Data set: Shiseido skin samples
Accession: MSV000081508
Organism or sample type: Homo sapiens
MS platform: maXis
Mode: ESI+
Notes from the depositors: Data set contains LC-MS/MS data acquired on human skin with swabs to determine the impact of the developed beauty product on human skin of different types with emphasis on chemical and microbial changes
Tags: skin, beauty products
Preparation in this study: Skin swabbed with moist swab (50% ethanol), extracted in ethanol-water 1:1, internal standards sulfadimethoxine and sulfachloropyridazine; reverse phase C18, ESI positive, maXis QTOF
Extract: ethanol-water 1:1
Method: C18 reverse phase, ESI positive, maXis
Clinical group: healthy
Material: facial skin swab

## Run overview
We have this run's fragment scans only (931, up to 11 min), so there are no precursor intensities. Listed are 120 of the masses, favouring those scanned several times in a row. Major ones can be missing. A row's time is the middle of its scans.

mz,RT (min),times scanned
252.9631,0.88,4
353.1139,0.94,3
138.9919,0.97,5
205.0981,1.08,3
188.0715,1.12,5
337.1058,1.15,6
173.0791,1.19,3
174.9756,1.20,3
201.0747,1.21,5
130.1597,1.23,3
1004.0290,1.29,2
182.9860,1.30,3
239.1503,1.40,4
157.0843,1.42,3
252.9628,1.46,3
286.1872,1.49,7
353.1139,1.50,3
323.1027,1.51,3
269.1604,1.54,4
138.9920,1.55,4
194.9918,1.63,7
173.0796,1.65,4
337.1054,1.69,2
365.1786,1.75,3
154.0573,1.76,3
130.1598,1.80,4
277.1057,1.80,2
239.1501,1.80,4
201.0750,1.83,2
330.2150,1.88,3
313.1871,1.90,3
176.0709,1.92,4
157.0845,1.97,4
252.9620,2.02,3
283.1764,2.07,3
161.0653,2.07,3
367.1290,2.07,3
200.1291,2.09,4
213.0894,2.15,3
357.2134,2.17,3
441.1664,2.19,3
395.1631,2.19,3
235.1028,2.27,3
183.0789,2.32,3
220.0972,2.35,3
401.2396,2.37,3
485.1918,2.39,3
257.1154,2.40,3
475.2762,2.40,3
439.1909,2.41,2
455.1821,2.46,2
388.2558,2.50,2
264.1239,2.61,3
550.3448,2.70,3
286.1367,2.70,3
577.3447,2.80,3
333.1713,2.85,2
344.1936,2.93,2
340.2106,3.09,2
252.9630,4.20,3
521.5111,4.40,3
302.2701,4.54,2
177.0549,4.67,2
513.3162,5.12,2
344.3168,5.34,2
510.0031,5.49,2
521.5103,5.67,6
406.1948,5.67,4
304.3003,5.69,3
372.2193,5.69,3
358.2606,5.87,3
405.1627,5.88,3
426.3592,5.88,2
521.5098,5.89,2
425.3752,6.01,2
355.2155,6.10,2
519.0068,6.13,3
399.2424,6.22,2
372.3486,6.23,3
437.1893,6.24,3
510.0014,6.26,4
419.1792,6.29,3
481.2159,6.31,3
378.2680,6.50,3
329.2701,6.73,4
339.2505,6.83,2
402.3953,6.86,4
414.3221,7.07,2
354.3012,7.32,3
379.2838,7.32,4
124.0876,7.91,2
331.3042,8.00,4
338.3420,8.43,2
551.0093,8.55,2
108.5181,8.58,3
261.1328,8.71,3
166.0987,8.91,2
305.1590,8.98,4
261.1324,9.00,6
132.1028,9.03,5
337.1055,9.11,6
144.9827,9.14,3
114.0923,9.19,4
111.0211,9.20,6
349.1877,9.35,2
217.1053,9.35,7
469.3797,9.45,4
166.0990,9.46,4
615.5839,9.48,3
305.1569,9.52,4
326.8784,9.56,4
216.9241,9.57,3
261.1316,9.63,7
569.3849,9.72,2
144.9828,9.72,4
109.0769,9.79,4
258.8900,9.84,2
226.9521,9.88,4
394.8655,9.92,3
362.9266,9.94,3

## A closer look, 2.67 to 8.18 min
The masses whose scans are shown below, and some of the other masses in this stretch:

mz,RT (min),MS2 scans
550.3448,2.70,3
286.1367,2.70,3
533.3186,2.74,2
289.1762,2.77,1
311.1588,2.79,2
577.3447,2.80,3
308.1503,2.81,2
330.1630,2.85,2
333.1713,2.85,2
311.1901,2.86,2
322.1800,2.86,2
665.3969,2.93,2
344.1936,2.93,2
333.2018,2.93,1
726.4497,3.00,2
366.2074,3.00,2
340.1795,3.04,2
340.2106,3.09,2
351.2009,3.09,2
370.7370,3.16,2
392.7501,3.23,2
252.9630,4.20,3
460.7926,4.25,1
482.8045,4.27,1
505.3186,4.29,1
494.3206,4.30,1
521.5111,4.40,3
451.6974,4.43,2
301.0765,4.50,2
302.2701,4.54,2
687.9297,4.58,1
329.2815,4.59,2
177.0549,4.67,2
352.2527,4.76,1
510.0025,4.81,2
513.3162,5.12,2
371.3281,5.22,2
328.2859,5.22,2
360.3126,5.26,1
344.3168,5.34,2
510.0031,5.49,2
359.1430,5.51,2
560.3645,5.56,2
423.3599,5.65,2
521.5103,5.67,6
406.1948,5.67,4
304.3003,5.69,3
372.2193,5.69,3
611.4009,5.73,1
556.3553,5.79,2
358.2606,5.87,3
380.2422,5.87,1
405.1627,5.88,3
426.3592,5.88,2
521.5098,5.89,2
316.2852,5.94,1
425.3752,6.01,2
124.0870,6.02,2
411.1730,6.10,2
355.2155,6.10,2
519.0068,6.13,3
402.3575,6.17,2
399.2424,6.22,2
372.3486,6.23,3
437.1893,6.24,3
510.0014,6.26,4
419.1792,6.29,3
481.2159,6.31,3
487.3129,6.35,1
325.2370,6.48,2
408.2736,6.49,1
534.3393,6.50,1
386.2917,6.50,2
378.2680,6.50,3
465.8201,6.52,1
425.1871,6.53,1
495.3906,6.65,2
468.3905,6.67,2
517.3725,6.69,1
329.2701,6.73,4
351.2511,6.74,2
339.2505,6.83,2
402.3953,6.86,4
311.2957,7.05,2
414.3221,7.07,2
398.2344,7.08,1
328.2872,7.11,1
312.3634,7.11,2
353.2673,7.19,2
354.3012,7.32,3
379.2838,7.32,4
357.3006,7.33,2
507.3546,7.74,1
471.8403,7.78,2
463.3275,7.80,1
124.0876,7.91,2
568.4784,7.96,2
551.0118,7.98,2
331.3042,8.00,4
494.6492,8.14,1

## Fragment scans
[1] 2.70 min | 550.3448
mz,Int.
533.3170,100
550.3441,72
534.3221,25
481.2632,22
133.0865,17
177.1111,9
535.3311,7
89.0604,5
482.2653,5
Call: Likely formula C23H48O13 ([M+NH4]+, ion C23H52NO13+). Confidence 0.87. Likely class: Glycerolipids.
Chance of each structure for C23H48O13 [M+NH4]+:
OCCOCCOCCOCCOCCOCC(O)COCCOCCOCCOCCOCCO (in silico), p=0.09
OCCOCCOCCOCCOCCOCCOCC(O)COCCOCCOCCOCCO (in silico), p=0.04
other, p=0.87
Peaks:
89.0604 C4H9O2+
133.0865 C6H13O3+
177.1111 C8H17O4+
533.3170 C23H49O13+ (loss of NH3)
550.3441 precursor

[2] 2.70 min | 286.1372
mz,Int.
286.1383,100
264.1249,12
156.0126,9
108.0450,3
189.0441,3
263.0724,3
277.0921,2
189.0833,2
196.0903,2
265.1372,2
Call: Unknown.

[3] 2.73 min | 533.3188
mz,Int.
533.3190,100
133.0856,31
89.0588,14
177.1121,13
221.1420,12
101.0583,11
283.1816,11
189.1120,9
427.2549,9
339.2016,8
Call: Appears at about the same time as scan 1, and the two masses fit one molecule, C23H48O13, as [M+NH4]+ there and [M+H]+ here. The ion is then C23H49O13+.

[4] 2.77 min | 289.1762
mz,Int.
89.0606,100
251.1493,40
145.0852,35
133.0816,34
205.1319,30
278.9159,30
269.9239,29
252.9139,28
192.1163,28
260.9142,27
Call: Low-mass fragments fit 89.0606 C4H9O2+. Commonly read as 89.0606 (polyethylene glycol unit), though other structures fit.

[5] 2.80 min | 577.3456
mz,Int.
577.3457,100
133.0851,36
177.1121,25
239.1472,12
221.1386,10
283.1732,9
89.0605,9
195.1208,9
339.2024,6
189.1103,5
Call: Tentative composition C25H53O14+. Confidence 0.55.
Peaks:
89.0605 C4H9O2+
133.0851 C6H13O3+
177.1121 C8H17O4+
189.1103 C9H17O4+
195.1208 C8H19O5+
221.1386 C10H21O5+
239.1472 C10H23O6+
283.1732 C12H27O7+
339.2024 C15H31O8+
577.3457 precursor

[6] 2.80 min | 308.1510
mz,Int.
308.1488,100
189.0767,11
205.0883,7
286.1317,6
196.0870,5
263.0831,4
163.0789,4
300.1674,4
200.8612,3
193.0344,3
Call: Unassigned.

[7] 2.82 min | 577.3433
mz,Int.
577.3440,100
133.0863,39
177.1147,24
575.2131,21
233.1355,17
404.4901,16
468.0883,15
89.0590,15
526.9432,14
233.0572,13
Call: Tentative composition C25H53O14+. A better scan would help confirm this.

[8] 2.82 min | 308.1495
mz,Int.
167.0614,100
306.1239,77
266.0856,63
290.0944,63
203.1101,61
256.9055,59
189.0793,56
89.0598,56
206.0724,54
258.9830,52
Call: Low-mass fragments fit 89.0598 C4H9O2+. Commonly read as 89.0598 (polyethylene glycol unit), though other structures fit.

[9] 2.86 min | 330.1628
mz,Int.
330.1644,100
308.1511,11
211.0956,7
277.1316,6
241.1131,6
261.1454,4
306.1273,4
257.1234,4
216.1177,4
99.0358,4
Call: Unassigned.

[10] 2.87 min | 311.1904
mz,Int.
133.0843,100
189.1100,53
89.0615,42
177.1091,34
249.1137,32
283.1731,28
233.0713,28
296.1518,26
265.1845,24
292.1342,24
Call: Losses from the precursor: CH2O2 to 265.1845. Low-mass fragments fit 89.0615 C4H9O2+. Commonly read as 89.0615 (polyethylene glycol unit), though other structures fit.

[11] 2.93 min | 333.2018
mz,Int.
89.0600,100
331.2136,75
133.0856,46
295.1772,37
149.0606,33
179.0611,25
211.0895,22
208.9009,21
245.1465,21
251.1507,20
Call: Low-mass fragments fit 89.0600 C4H9O2+. Commonly read as 89.0600 (polyethylene glycol unit), though other structures fit.

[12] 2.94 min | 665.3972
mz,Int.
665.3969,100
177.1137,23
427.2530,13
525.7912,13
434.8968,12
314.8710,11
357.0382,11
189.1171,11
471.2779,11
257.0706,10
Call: Tentative composition C29H61O16+. This ion alone may not settle the call.

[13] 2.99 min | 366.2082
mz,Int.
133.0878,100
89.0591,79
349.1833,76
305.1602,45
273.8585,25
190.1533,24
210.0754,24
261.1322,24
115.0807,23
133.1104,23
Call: Losses from the precursor: NH3 to 349.1833. Low-mass fragments fit 89.0591 C4H9O2+. Commonly read as 89.0591 (polyethylene glycol unit), though other structures fit.

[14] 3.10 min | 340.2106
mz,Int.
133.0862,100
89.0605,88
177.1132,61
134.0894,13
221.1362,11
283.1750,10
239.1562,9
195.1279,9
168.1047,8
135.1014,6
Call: Tentative formulas, best first: C18H30NO5+ 0.45. Low-mass fragments fit 135.1014 C6H15O3+, 89.0605 C4H9O2+. Commonly read as 89.0605 (polyethylene glycol unit), though other structures fit.

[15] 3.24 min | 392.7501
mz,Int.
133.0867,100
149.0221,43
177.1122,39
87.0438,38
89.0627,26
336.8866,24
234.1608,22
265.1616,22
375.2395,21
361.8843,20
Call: Low-mass fragments fit 87.0438 C4H7O2+.

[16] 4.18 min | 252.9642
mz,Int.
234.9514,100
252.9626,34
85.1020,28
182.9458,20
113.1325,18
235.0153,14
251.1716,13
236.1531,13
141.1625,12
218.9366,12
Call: Reads as inorganic or metal-containing ion. A better scan would help confirm this. Confidence 0.77.

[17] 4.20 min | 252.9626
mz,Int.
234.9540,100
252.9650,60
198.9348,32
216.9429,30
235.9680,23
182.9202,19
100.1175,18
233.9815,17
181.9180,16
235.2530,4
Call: Reads as inorganic or metal-containing ion. Confidence 0.80.

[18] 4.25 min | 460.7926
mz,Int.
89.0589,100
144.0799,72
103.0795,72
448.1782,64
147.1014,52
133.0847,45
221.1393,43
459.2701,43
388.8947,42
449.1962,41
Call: Low-mass fragments fit 89.0589 C4H9O2+. Commonly read as 89.0589 (polyethylene glycol unit), though other structures fit.

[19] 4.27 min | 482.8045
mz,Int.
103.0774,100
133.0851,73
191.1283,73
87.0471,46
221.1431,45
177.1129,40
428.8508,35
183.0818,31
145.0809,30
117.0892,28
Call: Unassigned.

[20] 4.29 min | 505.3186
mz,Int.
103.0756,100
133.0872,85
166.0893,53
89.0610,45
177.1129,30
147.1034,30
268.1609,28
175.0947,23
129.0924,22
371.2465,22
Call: Low-mass fragments fit 89.0610 C4H9O2+. Commonly read as 89.0610 (polyethylene glycol unit), though other structures fit.

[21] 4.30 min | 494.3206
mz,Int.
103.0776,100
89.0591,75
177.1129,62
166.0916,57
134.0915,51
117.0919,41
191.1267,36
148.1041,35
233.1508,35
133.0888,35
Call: Low-mass fragments fit 89.0591 C4H9O2+. Commonly read as 89.0591 (polyethylene glycol unit), though other structures fit.

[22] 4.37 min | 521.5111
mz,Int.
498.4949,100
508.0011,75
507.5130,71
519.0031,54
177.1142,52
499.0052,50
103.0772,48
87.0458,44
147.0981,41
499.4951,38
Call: Low-mass fragments fit 103.0772 C5H11O2+, 87.0458 C4H7O2+.

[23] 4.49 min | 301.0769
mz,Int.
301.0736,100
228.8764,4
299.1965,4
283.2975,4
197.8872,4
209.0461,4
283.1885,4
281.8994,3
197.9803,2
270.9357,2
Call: Tentative composition C18H15NaOP+. This ion alone may not settle the call.

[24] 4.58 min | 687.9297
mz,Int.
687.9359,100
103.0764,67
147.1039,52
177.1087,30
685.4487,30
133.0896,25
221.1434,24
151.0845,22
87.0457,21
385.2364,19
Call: Low-mass fragments fit 87.0457 C4H7O2+.

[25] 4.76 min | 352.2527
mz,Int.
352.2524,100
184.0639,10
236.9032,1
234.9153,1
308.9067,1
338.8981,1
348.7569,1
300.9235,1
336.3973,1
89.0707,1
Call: Tentative composition C17H38NO4S+. Confidence 0.58.
Chance of each structure for C17H37NO4S [M+H]+:
dodecyl-(2-hydroxy-3-sulfopropyl)-dimethylazanium, CCCCCCCCCCCC[N+](C)(C)CC(O)CS(=O)(=O)[O-], p=0.38
other, p=0.62
Peaks:
184.0639 C5H14NO4S+
352.2524 precursor

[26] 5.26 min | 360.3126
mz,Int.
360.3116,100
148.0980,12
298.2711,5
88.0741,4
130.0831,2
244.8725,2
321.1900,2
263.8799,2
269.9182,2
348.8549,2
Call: Tentative formulas, best first: C20H42NO4+ 0.09. Low-mass fragments fit 88.0741 C4H10NO+.

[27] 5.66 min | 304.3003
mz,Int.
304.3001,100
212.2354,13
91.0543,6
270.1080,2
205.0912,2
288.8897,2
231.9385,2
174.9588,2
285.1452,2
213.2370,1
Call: Ion formula C21H38N+; adduct and structure open. Confidence 0.99. Likely class: Benzene and substituted derivatives.
Peaks:
91.0543 C7H7+
212.2354 C14H30N+ (loss of C7H8)
304.3001 precursor

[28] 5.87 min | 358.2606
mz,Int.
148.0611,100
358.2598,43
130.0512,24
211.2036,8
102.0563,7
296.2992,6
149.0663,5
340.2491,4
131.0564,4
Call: [M+H]+ of C19H35NO5; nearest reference CCCCCCCCCCCCCC(=O)NC(CCC(=O)O)C(=O)O, or a close isomer. The spectrum does not place double bonds or branches.
Peaks:
102.0563 C4H8NO2+
130.0512 C5H8NO3+
148.0611 C5H10NO4+
211.2036 C14H27O+
340.2491 C19H34NO4+ (loss of H2O)
358.2598 precursor

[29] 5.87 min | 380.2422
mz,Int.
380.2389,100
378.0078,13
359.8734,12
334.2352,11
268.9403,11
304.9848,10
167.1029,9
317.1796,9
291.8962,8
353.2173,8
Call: Comes out with scan 28, and together they fit one molecule, C19H35NO5, as [M+H]+ there and [M+Na]+ here. The ion is then C19H35NNaO5+.

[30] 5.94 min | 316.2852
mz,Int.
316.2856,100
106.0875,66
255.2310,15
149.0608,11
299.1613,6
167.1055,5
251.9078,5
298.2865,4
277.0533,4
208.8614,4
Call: Likely formula C18H37NO3 ([M+H]+, ion C18H38NO3+). Confidence 0.90. Likely class: Fatty Acyls.
Chance of each structure for C18H37NO3 [M+H]+:
N,N-bis(2-hydroxyethyl)tetradecanamide, CCCCCCCCCCCCCC(=O)N(CCO)CCO, p=0.40
other, p=0.60
Peaks:
106.0875 C4H12NO2+
167.1055 C10H15O2+
255.2310 C16H31O2+ (loss of C2H7NO)
316.2856 precursor

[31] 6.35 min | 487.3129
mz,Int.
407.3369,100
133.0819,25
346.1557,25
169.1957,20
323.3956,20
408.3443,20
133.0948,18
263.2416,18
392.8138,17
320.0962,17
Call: Low-mass fragments fit 169.1957 C12H25+.

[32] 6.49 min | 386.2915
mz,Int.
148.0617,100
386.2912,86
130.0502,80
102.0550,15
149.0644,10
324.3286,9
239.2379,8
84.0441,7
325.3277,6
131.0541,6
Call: C21H39NO5, [M+H]+, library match (level 2). SMILES CCCCCCCCCCCCCCCC(=O)NC(CCC(=O)O)C(=O)O Branching and double-bond position are not determined by this spectrum.
Peaks:
84.0441 C4H6NO+
102.0550 C4H8NO2+
130.0502 C5H8NO3+
148.0617 C5H10NO4+
239.2379 C16H31O+
386.2912 precursor

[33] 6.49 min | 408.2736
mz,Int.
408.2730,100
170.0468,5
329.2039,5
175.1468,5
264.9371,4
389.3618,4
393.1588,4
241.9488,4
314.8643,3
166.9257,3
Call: Appears at about the same time as scan 32, and together they fit one molecule, C21H39NO5, as [M+H]+ there and [M+Na]+ here. So this ion is probably C21H39NNaO5+.

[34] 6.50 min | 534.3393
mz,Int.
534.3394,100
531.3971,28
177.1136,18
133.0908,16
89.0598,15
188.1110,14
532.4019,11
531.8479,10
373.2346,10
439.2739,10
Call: Low-mass fragments fit 89.0598 C4H9O2+. Commonly read as 89.0598 (polyethylene glycol unit), though other structures fit.

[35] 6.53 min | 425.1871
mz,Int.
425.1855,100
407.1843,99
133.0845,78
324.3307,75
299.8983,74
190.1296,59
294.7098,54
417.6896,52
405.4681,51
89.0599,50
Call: Low-mass fragments fit 89.0599 C4H9O2+. Commonly read as 89.0599 (polyethylene glycol unit), though other structures fit.

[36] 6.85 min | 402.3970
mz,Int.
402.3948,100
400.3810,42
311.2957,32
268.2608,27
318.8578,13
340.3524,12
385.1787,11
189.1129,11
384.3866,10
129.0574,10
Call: Tentative formulas, best first: C24H52NO3+ 0.34. Losses from the precursor: H2O to 384.3866.

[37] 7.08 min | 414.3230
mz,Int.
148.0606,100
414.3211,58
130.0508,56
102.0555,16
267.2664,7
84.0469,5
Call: Likely Glu-C18:0, CCCCCCCCCCCCCCCCCC(=O)NC(CCC(=O)O)C(=O)O or a close isomer (C23H43NO5, [M+H]+). Confidence 0.89. Likely class: Carboxylic acids and derivatives.
Peaks:
102.0555 C4H8NO2+
130.0508 C5H8NO3+
148.0606 C5H10NO4+
267.2664 C18H35O+
414.3211 precursor

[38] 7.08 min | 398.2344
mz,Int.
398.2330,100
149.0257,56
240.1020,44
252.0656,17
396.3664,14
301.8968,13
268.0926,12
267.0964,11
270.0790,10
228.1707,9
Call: [M+H]+ of C24H31NO4: Diethylamino hydroxybenzoyl hexyl benzoate, CCCCCCOC(=O)c1ccccc1C(=O)c1ccc(N(CC)CC)cc1O, or an isomer much like it. Confidence 1.00. Likely class: Benzene and substituted derivatives.
Chance of each structure for C24H31NO4 [M+H]+:
Diethylamino hydroxybenzoyl hexyl benzoate, CCCCCCOC(=O)c1ccccc1C(=O)c1ccc(N(CC)CC)cc1O, p=0.39
2-[4-[ethyl(octyl)amino]-2-hydroxybenzoyl]benzoic acid, CCCCCCCCN(CC)c1ccc(C(=O)c2ccccc2C(=O)O)c(O)c1, p=0.07
other, p=0.54
Peaks:
240.1020 C15H14NO2+
270.0790 C15H12NO4+
398.2330 precursor

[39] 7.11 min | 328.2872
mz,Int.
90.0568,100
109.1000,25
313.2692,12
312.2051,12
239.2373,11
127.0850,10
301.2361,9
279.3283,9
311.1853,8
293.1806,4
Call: Tentative composition C19H38NO3+. A better scan would help confirm this. Confidence 0.90.
Chance of each structure for C19H37NO3 [M+H]+:
Ala-C16:0, CCCCCCCCCCCCCCCC(=O)NC(C)C(=O)O, p=0.29
other, p=0.71
Peaks:
90.0568 C3H8NO2+
109.1000 C8H13+
239.2373 C16H31O+ (loss of C3H7NO2)

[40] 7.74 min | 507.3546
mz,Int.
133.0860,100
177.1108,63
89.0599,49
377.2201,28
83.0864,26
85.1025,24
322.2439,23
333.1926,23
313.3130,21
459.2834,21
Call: Low-mass fragments fit 89.0599 C4H9O2+, 85.1025 C6H13+, 83.0864 C6H11+. Commonly read as 89.0599 (polyethylene glycol unit), though other structures fit.

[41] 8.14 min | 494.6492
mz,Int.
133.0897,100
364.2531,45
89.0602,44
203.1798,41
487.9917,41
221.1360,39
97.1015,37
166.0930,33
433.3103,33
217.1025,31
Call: Low-mass fragments fit 97.1015 C7H13+, 89.0602 C4H9O2+. Commonly read as 89.0602 (polyethylene glycol unit), though other structures fit.

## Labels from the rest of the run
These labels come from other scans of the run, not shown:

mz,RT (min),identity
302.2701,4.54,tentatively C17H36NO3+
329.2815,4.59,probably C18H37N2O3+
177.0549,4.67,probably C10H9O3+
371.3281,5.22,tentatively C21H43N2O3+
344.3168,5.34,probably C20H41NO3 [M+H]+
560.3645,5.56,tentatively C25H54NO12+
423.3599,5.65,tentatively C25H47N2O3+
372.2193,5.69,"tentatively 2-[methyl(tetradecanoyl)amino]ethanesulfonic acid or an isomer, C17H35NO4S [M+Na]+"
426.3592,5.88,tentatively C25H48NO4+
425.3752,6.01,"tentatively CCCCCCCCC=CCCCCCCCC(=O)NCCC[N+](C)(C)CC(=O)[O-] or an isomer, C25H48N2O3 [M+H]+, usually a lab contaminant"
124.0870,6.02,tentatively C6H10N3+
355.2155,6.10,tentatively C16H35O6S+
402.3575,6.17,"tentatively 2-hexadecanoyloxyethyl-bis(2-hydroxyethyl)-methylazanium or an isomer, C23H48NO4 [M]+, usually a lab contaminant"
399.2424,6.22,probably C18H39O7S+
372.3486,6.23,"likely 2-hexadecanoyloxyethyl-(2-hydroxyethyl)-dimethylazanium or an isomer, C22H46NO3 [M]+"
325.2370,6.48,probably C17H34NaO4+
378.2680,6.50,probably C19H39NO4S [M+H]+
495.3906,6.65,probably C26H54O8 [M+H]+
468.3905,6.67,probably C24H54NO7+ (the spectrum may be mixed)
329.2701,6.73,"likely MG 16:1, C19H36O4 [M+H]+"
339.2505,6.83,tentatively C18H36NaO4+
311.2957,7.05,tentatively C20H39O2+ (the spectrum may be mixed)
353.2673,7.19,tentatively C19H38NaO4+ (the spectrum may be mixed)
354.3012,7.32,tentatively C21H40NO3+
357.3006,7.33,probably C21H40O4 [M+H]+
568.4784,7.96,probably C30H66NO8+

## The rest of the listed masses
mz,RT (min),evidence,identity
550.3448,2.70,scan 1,probably C23H48O13 [M+NH4]+
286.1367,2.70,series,"likely an ethoxylated polymer, one of a series 44.026 Da apart in neutral mass"
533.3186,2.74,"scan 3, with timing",probably [M+H]+ of the molecule that gives 550.3448 (C23H48O13)
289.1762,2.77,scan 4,no label
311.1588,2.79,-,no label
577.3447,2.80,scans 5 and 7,"tentatively C25H53O14+, in a PEG-type series, so probably a contaminant"
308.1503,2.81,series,"likely an ethoxylated polymer, one of a series 44.026 Da apart in neutral mass"
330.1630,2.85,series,"likely an ethoxylated polymer, one of a series 44.026 Da apart in neutral mass"
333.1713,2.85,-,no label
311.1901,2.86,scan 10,no label
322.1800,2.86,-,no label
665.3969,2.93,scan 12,"tentatively C29H61O16+, in a PEG-type series, so probably a contaminant"
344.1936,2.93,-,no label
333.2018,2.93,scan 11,no label
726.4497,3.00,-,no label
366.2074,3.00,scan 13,no label
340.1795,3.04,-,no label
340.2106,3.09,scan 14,no label
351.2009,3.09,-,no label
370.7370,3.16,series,"likely an ethoxylated polymer, one of a series 44.026 Da apart in neutral mass"
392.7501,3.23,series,"likely an ethoxylated polymer, one of a series 44.026 Da apart in neutral mass"
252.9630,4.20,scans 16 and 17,probably an inorganic or metal-containing ion
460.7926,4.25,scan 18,no label
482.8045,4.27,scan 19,no label
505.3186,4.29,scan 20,no label
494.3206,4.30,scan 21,no label
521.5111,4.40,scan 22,no label
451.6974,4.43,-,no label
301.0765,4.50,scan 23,tentatively C18H15NaOP+
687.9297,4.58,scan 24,no label
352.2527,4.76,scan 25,tentatively C17H38NO4S+
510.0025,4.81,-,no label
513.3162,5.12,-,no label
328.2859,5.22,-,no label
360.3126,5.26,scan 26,no label
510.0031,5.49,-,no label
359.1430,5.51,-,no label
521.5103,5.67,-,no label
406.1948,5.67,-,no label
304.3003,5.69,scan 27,C21H38N+
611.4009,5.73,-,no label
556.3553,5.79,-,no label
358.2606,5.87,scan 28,"tentatively CCCCCCCCCCCCCC(=O)NC(CCC(=O)O)C(=O)O or an isomer, C19H35NO5 [M+H]+"
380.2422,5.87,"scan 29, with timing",probably [M+Na]+ of the molecule that gives 358.2606 (tentatively CCCCCCCCCCCCCC(=O)NC(CCC(=O)O)C(=O)O or an isomer)
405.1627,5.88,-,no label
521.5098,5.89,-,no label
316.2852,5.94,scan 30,probably C18H37NO3 [M+H]+
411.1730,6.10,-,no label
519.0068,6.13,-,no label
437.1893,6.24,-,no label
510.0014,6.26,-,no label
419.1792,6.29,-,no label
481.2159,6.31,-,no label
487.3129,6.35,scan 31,no label
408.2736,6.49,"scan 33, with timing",probably [M+Na]+ of the molecule that gives 386.2917 (putatively CCCCCCCCCCCCCCCC(=O)NC(CCC(=O)O)C(=O)O or an isomer)
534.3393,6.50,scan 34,no label
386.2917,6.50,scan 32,"putatively CCCCCCCCCCCCCCCC(=O)NC(CCC(=O)O)C(=O)O or an isomer, C21H39NO5 [M+H]+"
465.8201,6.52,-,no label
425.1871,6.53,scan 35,no label
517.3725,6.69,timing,probably [M+Na]+ of the molecule that gives 495.3906 (C26H54O8)
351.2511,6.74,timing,probably [M+Na]+ of the molecule that gives 329.2701 (likely MG 16:1)
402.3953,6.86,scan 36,no label
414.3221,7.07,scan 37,"likely Glu-C18:0 or an isomer, C23H43NO5 [M+H]+"
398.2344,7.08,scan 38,"Diethylamino hydroxybenzoyl hexyl benzoate or an isomer, C24H31NO4 [M+H]+"
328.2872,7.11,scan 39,tentatively C19H38NO3+
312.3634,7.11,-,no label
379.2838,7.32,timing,probably [M+Na]+ of the molecule that gives 357.3006 (C21H40O4)
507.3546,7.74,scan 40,no label
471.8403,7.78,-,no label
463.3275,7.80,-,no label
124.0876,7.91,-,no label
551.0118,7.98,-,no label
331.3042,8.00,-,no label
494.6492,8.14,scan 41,no label

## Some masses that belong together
- At 2.70 min, 2 masses probably come from one molecule, C23H48O13: 550.3448 [M+NH4]+ and 533.3186 [M+H]+.
- At 5.87 min, 2 masses probably come from one molecule, tentatively CCCCCCCCCCCCCC(=O)NC(CCC(=O)O)C(=O)O or an isomer (C19H35NO5): 358.2606 [M+H]+ and 380.2422 [M+Na]+.
- At 6.50 min, 2 masses probably come from one molecule, putatively CCCCCCCCCCCCCCCC(=O)NC(CCC(=O)O)C(=O)O or an isomer (C21H39NO5): 386.2917 [M+H]+ and 408.2736 [M+Na]+.
- At 6.65 min, 2 masses probably come from one molecule, C26H54O8: 495.3906 [M+H]+ and 517.3725 [M+Na]+.
- At 6.73 min, 2 masses probably come from one molecule, likely MG 16:1 (C19H36O4): 329.2701 [M+H]+ and 351.2511 [M+Na]+.
- At 7.33 min, 2 masses probably come from one molecule, C21H40O4: 357.3006 [M+H]+ and 379.2838 [M+Na]+.